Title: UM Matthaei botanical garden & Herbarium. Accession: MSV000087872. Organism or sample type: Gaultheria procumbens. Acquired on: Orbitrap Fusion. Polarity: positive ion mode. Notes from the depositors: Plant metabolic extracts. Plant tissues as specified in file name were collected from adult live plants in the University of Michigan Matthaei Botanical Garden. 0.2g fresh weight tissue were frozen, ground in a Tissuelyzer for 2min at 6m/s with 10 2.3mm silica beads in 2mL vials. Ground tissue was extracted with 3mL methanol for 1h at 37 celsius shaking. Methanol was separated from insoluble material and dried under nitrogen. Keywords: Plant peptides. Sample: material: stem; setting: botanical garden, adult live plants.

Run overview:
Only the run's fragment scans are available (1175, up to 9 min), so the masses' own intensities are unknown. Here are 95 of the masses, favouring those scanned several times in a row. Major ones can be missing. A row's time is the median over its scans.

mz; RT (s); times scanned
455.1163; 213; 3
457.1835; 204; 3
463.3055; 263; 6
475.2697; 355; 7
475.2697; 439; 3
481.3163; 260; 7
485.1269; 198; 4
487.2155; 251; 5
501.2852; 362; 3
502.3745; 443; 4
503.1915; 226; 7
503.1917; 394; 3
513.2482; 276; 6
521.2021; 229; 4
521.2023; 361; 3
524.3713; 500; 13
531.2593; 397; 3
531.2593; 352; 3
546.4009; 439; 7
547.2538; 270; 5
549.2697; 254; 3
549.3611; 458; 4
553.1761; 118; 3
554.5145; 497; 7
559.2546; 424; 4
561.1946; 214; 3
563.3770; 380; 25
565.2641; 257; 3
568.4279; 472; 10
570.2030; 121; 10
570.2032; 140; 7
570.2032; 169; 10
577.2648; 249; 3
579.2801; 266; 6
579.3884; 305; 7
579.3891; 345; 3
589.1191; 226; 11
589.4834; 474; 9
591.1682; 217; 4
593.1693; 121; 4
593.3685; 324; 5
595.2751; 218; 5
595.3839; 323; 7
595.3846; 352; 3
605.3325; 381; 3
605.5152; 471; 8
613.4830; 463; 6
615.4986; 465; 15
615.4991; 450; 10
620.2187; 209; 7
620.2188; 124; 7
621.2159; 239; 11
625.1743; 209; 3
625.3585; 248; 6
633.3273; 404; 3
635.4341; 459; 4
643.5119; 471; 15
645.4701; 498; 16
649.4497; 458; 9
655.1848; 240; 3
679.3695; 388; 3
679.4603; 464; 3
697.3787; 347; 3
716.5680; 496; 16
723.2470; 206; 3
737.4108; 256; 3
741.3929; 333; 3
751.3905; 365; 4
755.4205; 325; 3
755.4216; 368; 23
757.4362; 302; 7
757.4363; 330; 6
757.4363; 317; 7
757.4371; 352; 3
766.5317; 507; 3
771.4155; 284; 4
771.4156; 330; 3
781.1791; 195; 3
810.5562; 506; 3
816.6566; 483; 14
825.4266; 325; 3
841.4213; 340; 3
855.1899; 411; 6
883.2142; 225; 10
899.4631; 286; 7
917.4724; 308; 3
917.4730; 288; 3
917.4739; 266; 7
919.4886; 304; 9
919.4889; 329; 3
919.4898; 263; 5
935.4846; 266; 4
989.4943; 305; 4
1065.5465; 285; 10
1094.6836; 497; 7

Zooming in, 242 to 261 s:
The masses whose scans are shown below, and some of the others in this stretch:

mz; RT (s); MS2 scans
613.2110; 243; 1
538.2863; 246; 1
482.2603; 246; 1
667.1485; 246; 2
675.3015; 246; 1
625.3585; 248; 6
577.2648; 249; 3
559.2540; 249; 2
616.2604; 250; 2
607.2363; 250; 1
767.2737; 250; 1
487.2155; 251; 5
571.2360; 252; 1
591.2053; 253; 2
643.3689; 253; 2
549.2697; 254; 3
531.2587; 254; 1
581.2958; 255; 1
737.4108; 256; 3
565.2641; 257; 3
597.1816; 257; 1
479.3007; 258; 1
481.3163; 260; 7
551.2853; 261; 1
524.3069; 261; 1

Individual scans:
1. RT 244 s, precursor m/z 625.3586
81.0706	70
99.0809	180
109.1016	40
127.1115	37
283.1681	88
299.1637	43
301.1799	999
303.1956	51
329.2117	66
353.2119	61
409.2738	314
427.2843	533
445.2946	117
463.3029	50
[M+H-H2O]+ of C33H54O12; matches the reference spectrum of C12CCC3(C)C(C(C)(O)C(O)CCC(C)(C)OC4OC(CO)C(O)C(O)C4O)CCC3(O)C1=CC(=O)C1CC(O)C(O)CC12C. Regioisomers cannot be ruled out by MS2. Compound class: Lipids and lipid-like molecules > Steroids and steroid derivatives.
Peak formulas, by exact mass:
- 445.2946 = C27H41O5+
- 427.2843 = C27H39O4+
- 329.2117 = C21H29O3+
- 303.1956 = C19H27O3+
- 301.1799 = C19H25O3+
- 299.1637 = C19H23O3+
- 283.1681 = C19H23O2+
- 127.1115 = C8H15O+
- 99.0809 = C6H11O+
- 81.0706 = C6H9+

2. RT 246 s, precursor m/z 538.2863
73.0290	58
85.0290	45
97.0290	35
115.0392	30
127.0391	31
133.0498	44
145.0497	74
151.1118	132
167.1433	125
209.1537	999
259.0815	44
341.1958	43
Ion C24H44NO12+, likely [M+NH4]+ of C24H40O12; structure open.
Peak formulas, by exact mass:
- 341.1958 = C18H29O6+
- 259.0815 = C11H15O7+
- 209.1537 = C13H21O2+
- 167.1433 = C11H19O+
- 151.1118 = C10H15O+
- 145.0497 = C6H9O4+
- 133.0498 = C5H9O4+
- 85.0290 = C4H5O2+
- 73.0290 = C3H5O2+

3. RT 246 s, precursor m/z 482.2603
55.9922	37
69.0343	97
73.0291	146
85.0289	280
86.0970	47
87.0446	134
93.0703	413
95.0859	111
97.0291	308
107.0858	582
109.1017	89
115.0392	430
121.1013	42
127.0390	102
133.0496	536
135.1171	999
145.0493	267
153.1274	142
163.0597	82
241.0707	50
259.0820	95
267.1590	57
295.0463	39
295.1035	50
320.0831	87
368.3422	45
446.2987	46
Ion C21H40NO11+, likely [M+NH4]+ of C21H36O11; structure open. Class: Prenol lipids.
Peak formulas, by exact mass:
- 295.1035 = C11H19O9+
- 259.0820 = C11H15O7+
- 241.0707 = C11H13O6+
- 163.0597 = C6H11O5+
- 153.1274 = C10H17O+
- 145.0493 = C6H9O4+
- 135.1171 = C10H15+
- 133.0496 = C5H9O4+
- 127.0390 = C6H7O3+
- 121.1013 = C9H13+
- 115.0392 = C5H7O3+
- 109.1017 = C8H13+
- 107.0858 = C8H11+
- 97.0291 = C5H5O2+
- 95.0859 = C7H11+
- 93.0703 = C7H9+
- 87.0446 = C4H7O2+
- 85.0289 = C4H5O2+
- 73.0291 = C3H5O2+
- 69.0343 = C4H5O+

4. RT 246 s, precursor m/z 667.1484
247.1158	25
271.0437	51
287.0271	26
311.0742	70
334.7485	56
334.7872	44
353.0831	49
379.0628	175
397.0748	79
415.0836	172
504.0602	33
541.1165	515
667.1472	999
Ion C27H32NaO18+, likely [M+Na]+ of C27H32O18; structure open. Class: Organooxygen compounds.
Possible structures for C27H32O18 [M+Na]+ (probability):
- 16% Cc1occc(=O)c1OC1OC(COC(=O)CC(=O)OCC2OC(Oc3c(C)occc3=O)C(O)C(O)C2O)C(O)C(O)C1O (in silico)
- 84% not listed
Peak formulas, by exact mass:
- 667.1472 = precursor
- 415.0836 = C15H20NaO12+
- 379.0628 = C15H16NaO10+
- 353.0831 = C14H18NaO9+
- 311.0742 = C12H16NaO8+
- 247.1158 = C9H20NaO6+

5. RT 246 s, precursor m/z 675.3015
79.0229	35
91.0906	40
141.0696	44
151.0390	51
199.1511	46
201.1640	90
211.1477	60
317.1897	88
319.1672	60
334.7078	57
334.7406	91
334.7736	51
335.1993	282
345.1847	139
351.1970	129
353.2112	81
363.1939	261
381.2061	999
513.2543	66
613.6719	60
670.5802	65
Tentative composition C35H47O13+.
Peak formulas, by exact mass:
- 381.2061 = C24H29O4+
- 363.1939 = C24H27O3+
- 353.2112 = C23H29O3+
- 351.1970 = C23H27O3+
- 345.1847 = C24H25O2+
- 335.1993 = C23H27O2+
- 317.1897 = C23H25O+
- 211.1477 = C16H19+
- 201.1640 = C15H21+
- 151.0390 = C8H7O3+
- 141.0696 = C11H9+

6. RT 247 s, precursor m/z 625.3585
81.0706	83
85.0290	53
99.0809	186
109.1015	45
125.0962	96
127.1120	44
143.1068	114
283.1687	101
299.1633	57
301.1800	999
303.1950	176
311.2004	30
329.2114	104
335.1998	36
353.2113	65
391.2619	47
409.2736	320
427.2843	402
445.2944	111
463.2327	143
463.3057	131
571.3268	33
[M+H-H2O]+ of C33H54O12; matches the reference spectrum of CC(C)(CCC(O)C(C)(O)C1CCC2(O)C3=CC(=O)C4CC(O)C(O)CC4(C)C3CCC12C)OC1OC(CO)C(O)C(O)C1O. A positional isomer or stereoisomer could give the same spectrum. (Steroids and steroid derivatives).
Peak formulas, by exact mass:
- 463.3057 = C27H43O6+
- 445.2944 = C27H41O5+
- 427.2843 = C27H39O4+
- 329.2114 = C21H29O3+
- 303.1950 = C19H27O3+
- 301.1800 = C19H25O3+
- 299.1633 = C19H23O3+
- 283.1687 = C19H23O2+
- 143.1068 = C8H15O2+
- 127.1120 = C8H15O+
- 125.0962 = C8H13O+
- 99.0809 = C6H11O+
- 81.0706 = C6H9+

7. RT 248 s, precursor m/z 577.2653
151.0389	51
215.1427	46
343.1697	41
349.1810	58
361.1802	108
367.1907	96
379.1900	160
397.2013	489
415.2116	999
Ion C30H41O11+, likely [M+H]+ of C30H40O11; structure open. Class: Steroids and steroid derivatives.
Peak formulas, by exact mass:
- 415.2116 = C24H31O6+
- 397.2013 = C24H29O5+
- 379.1900 = C24H27O4+
- 367.1907 = C23H27O4+
- 349.1810 = C23H25O3+
- 215.1427 = C15H19O+
- 151.0389 = C8H7O3+

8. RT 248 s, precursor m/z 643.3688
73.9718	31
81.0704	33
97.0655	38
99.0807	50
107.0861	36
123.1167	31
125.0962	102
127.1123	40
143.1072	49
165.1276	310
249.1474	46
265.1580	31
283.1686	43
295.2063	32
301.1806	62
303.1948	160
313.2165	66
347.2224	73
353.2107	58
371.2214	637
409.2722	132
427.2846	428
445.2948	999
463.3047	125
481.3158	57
Ion C33H55O12+, likely [M+H]+ of C33H54O12; structure open. Class: Steroids and steroid derivatives.
Possible structures for C33H54O12 [M+H]+ (probability):
- 12% CC(C)(CCC(O)C(C)(O)C1CCC2(O)C3=CC(=O)C4CC(O)C(O)CC4(C)C3CCC12C)OC1OC(CO)C(O)C(O)C1O
- 5% CC(C)(O)CCC(OC1OC(CO)C(O)C(O)C1O)C(C)(O)C1CCC2(O)C3=CC(=O)C4CC(O)C(O)CC4(C)C3CCC12C
- 4% CC(C)(O)CCC(O)C(C)(OC1OC(CO)C(O)C(O)C1O)C1CCC2(O)C3=CC(=O)C4CC(O)C(O)CC4(C)C3CCC12C
- 79% not listed
Peak formulas, by exact mass:
- 481.3158 = C27H45O7+
- 463.3047 = C27H43O6+
- 445.2948 = C27H41O5+
- 353.2107 = C23H29O3+
- 347.2224 = C21H31O4+
- 313.2165 = C21H29O2+
- 303.1948 = C19H27O3+
- 301.1806 = C19H25O3+
- 283.1686 = C19H23O2+
- 249.1474 = C15H21O3+
- 165.1276 = C11H17O+
- 143.1072 = C8H15O2+
- 127.1123 = C8H15O+
- 125.0962 = C8H13O+
- 99.0807 = C6H11O+

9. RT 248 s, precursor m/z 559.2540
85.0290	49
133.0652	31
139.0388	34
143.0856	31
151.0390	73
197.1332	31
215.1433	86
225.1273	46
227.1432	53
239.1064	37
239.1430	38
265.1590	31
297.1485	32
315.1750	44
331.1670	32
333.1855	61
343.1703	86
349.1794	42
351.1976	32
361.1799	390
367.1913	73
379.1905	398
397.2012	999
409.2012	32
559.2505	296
Appears at about the same time as scan 7, and the two masses fit one molecule, C30H40O11, as [M+H]+ there and [M+H-H2O]+ here. The ion is then C30H39O10+.
Peak formulas, by exact mass:
- 559.2505 = precursor
- 397.2012 = C24H29O5+
- 379.1905 = C24H27O4+
- 367.1913 = C23H27O4+
- 361.1799 = C24H25O3+
- 349.1794 = C23H25O3+
- 333.1855 = C23H25O2+
- 315.1750 = C23H23O+
- 227.1432 = C16H19O+
- 225.1273 = C16H17O+
- 215.1433 = C15H19O+
- 151.0390 = C8H7O3+
- 85.0290 = C4H5O2+

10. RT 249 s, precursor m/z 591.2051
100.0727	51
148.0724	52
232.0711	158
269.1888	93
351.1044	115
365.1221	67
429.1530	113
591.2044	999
Ion C27H36NaO13+, likely [M+Na]+ of C27H36O13; structure open.
Possible structures for C27H36O13 [M+Na]+ (probability):
- 39% Citrusin B, COc1cc(C(O)C(CO)Oc2c(OC)cc(C=CCO)cc2OC)ccc1OC1OC(CO)C(O)C(O)C1O
- 7% Guaiacylglycerol beta-sinapyl ether 7-O-glucoside, COc1cc(C(OC2OC(CO)C(O)C(O)C2O)C(CO)Oc2c(OC)cc(C=CCO)cc2OC)ccc1O
- 4% COc1cc(C(O)C(COC2OC(CO)C(O)C(O)C2O)Oc2c(OC)cc(CC=CO)cc2OC)ccc1O
- 50% not listed
Peak formulas, by exact mass:
- 591.2044 = precursor
- 429.1530 = C21H26NaO8+
- 351.1044 = C15H20NaO8+
- 232.0711 = C11H13NaO4+•

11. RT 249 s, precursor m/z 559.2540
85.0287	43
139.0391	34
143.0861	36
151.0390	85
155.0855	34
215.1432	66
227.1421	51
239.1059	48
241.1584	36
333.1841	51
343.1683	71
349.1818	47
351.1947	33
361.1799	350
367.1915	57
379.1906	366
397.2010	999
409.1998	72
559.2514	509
Comes out with scan 7, and the two masses fit one molecule, C30H40O11, as [M+H]+ there and [M+H-H2O]+ here. The ion is then C30H39O10+.
Peak formulas, by exact mass:
- 559.2514 = precursor
- 409.1998 = C25H29O5+
- 397.2010 = C24H29O5+
- 379.1906 = C24H27O4+
- 367.1915 = C23H27O4+
- 361.1799 = C24H25O3+
- 349.1818 = C23H25O3+
- 333.1841 = C23H25O2+
- 239.1059 = C16H15O2+
- 227.1421 = C16H19O+
- 215.1432 = C15H19O+
- 151.0390 = C8H7O3+
- 85.0287 = C4H5O2+

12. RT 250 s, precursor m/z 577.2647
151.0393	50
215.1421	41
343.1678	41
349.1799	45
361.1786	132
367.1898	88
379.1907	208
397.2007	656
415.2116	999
Ion C30H41O11+, likely [M+H]+ of C30H40O11; structure open. Class: Steroids and steroid derivatives.
Peak formulas, by exact mass:
- 415.2116 = C24H31O6+
- 397.2007 = C24H29O5+
- 379.1907 = C24H27O4+
- 367.1898 = C23H27O4+
- 349.1799 = C23H25O3+
- 215.1421 = C15H19O+
- 151.0393 = C8H7O3+

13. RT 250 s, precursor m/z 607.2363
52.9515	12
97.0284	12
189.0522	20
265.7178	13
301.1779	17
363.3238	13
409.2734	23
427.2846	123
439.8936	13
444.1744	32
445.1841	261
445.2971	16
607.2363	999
Tentative composition C28H40NaO13+.
Possible structures for C28H40O13 [M+Na]+ (probability):
- 14% COCC(Cc1cc(OC)c(O)c(OC)c1)C(COC1OC(CO)C(O)C(O)C1O)Cc1cc(O)c(O)c(OC)c1
- 6% COc1cc(CC(CO)C(CO)Cc2cc(OC)c(OC3OC(CO)C(O)C(O)C3O)c(OC)c2)cc(OC)c1O
- 80% not listed
Peak formulas, by exact mass:
- 607.2363 = precursor
- 445.1841 = C22H30NaO8+
- 444.1744 = C22H29NaO8+•
- 301.1779 = C17H26NaO3+
- 189.0522 = C9H10NaO3+
- 97.0284 = C5H5O2+

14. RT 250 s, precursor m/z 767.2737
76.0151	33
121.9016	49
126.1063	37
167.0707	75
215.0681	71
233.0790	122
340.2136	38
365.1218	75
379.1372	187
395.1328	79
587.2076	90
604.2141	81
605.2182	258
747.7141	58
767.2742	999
Ion C34H48NaO18+, likely [M+Na]+ of C34H48O18; structure open.
Possible structures for C34H48O18 [M+Na]+ (probability):
- 20% COc1cc(C=CCO)cc(OC)c1OC(COC1OC(CO)C(O)C(O)C1O)Cc1cc(OC)c(OC2OC(CO)C(O)C(O)C2O)c(OC)c1
- 9% COc1cc(CC2COC(c3cc(OC)c(OC4OC(CO)C(O)C(O)C4O)c(OC)c3)C2CO)cc(OC)c1OC1OC(CO)C(O)C(O)C1O
- 71% not listed
Peak formulas, by exact mass:
- 767.2742 = precursor
- 605.2182 = C28H38NaO13+
- 604.2141 = C28H37NaO13+•
- 587.2076 = C28H36NaO12+
- 233.0790 = C11H14NaO4+
- 215.0681 = C11H12NaO3+
- 167.0707 = C9H11O3+

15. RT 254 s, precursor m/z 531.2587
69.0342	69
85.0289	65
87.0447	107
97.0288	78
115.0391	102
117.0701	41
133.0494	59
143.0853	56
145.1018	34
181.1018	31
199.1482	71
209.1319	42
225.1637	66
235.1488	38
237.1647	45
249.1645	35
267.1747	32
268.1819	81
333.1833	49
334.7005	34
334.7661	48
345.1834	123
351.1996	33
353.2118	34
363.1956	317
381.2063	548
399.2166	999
The ion is C29H39O9+. Class: Steroids and steroid derivatives.
Peak formulas, by exact mass:
- 399.2166 = C24H31O5+
- 381.2063 = C24H29O4+
- 363.1956 = C24H27O3+
- 333.1833 = C23H25O2+
- 237.1647 = C18H21+
- 225.1637 = C17H21+
- 209.1319 = C16H17+
- 199.1482 = C15H19+
- 143.0853 = C11H11+
- 133.0494 = C5H9O4+
- 117.0701 = C9H9+
- 115.0391 = C5H7O3+
- 97.0288 = C5H5O2+
- 87.0447 = C4H7O2+
- 85.0289 = C4H5O2+
- 69.0342 = C4H5O+

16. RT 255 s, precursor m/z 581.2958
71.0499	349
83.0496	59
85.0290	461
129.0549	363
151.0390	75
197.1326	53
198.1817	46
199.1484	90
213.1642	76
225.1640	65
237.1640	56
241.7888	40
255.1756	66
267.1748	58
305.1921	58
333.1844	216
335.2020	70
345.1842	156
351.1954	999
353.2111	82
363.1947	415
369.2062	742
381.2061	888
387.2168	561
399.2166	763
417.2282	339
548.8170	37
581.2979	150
By mass alone: 129.0549 C6H9O3+, 85.0290 C4H5O2+, 83.0496 C5H7O+, 71.0499 C4H7O+. Formula: undetermined. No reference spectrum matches.

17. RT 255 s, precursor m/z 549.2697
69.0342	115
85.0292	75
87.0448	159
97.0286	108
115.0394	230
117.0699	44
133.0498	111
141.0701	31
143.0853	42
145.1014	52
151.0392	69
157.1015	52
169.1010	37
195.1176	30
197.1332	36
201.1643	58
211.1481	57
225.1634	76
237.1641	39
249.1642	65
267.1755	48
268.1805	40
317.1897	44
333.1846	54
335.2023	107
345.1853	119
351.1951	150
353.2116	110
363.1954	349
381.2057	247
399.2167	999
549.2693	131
Ion C29H41O10+, likely [M+H]+ of C29H40O10; structure open. Class: Steroids and steroid derivatives.
Peak formulas, by exact mass:
- 549.2693 = precursor
- 399.2167 = C24H31O5+
- 381.2057 = C24H29O4+
- 353.2116 = C23H29O3+
- 351.1951 = C23H27O3+
- 335.2023 = C23H27O2+
- 267.1755 = C19H23O+
- 249.1642 = C19H21+
- 225.1634 = C17H21+
- 211.1481 = C16H19+
- 201.1643 = C15H21+
- 157.1015 = C12H13+
- 151.0392 = C8H7O3+
- 145.1014 = C11H13+
- 143.0853 = C11H11+
- 133.0498 = C5H9O4+
- 117.0699 = C9H9+
- 115.0394 = C5H7O3+
- 97.0286 = C5H5O2+
- 87.0448 = C4H7O2+
- 85.0292 = C4H5O2+
- 69.0342 = C4H5O+

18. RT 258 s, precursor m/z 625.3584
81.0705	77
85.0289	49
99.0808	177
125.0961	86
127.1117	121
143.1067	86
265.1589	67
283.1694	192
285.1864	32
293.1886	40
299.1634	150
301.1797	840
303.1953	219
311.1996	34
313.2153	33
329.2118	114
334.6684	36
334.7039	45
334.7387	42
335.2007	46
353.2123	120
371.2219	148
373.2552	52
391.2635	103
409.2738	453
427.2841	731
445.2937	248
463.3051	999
The ion is C33H53O11+. Class: Steroids and steroid derivatives.
Peak formulas, by exact mass:
- 463.3051 = C27H43O6+
- 445.2937 = C27H41O5+
- 427.2841 = C27H39O4+
- 371.2219 = C23H31O4+
- 335.2007 = C23H27O2+
- 329.2118 = C21H29O3+
- 303.1953 = C19H27O3+
- 301.1797 = C19H25O3+
- 299.1634 = C19H23O3+
- 293.1886 = C21H25O+
- 283.1694 = C19H23O2+
- 265.1589 = C19H21O+
- 143.1067 = C8H15O2+
- 127.1117 = C8H15O+
- 125.0961 = C8H13O+
- 99.0808 = C6H11O+
- 85.0289 = C4H5O2+
- 81.0705 = C6H9+

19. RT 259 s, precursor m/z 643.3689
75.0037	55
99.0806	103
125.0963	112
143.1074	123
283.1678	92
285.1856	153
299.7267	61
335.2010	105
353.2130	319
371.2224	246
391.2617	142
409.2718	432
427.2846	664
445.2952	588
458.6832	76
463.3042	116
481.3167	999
Ion C33H55O12+, likely [M+H]+ of C33H54O12; structure open. Class: Steroids and steroid derivatives.
Possible structures for C33H54O12 [M+H]+ (probability):
- 14% CC(C)(O)CCC(O)C(C)(OC1OC(CO)C(O)C(O)C1O)C1CCC2(O)C3=CC(=O)C4CC(O)C(O)CC4(C)C3CCC12C
- 6% CC(C)C(CC(O)C(C)(O)C1CCC2(O)C3=CC(=O)C4CC(O)C(O)CC4(C)C3CCC12C)OC1OC(CO)C(O)C(O)C1O
- 6% CC(C(CCC(C)(O)CO)OC1OC(CO)C(O)C(O)C1O)C1CCC2(O)C3=CC(=O)C4CC(O)C(O)CC4(C)C3CCC12C
- 74% not listed
Peak formulas, by exact mass:
- 481.3167 = C27H45O7+
- 463.3042 = C27H43O6+
- 445.2952 = C27H41O5+
- 353.2130 = C23H29O3+
- 335.2010 = C23H27O2+
- 285.1856 = C19H25O2+
- 143.1074 = C8H15O2+
- 125.0963 = C8H13O+
- 99.0806 = C6H11O+

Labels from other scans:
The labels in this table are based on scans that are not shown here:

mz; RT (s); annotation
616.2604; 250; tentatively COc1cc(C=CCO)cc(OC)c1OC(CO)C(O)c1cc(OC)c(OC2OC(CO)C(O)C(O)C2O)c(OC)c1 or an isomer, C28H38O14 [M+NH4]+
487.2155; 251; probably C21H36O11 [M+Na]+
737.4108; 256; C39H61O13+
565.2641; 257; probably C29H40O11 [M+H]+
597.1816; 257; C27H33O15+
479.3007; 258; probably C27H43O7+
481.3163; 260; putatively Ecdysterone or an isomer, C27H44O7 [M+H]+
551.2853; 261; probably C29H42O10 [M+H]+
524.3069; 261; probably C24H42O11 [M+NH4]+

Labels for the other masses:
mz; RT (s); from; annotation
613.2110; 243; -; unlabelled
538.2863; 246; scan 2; probably C24H40O12 [M+NH4]+
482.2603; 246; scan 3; probably C21H36O11 [M+NH4]+
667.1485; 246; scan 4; probably C27H32O18 [M+Na]+
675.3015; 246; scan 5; tentatively C35H47O13+
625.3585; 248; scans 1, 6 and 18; putatively CC(C)(CCC(O)C(C)(O)C1CCC2(O)C3=CC(=O)C4CC(O)C(O)CC4(C)C3CCC12C)OC1OC(CO)C(O)C(O)C1O or an isomer, C33H54O12 [M+H-H2O]+
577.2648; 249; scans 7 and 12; probably C30H40O11 [M+H]+
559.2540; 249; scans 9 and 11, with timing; probably [M+H-H2O]+ of the molecule that gives 577.2648 (C30H40O11)
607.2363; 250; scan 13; tentatively C28H40NaO13+
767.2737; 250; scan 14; probably C34H48O18 [M+Na]+
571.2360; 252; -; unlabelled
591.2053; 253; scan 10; probably C27H36O13 [M+Na]+
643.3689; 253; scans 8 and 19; probably C33H54O12 [M+H]+
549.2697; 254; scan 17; probably C29H40O10 [M+H]+
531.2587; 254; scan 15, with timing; probably [M+H-H2O]+ of the molecule that gives 549.2697 (C29H40O10)
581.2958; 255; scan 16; unlabelled

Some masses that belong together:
- At 249 s, 2 masses probably come from one molecule, C30H40O11: 577.2648 [M+H]+ and 559.2540 [M+H-H2O]+.
- At 254 s, 2 masses probably come from one molecule, C29H40O10: 549.2697 [M+H]+ and 531.2587 [M+H-H2O]+.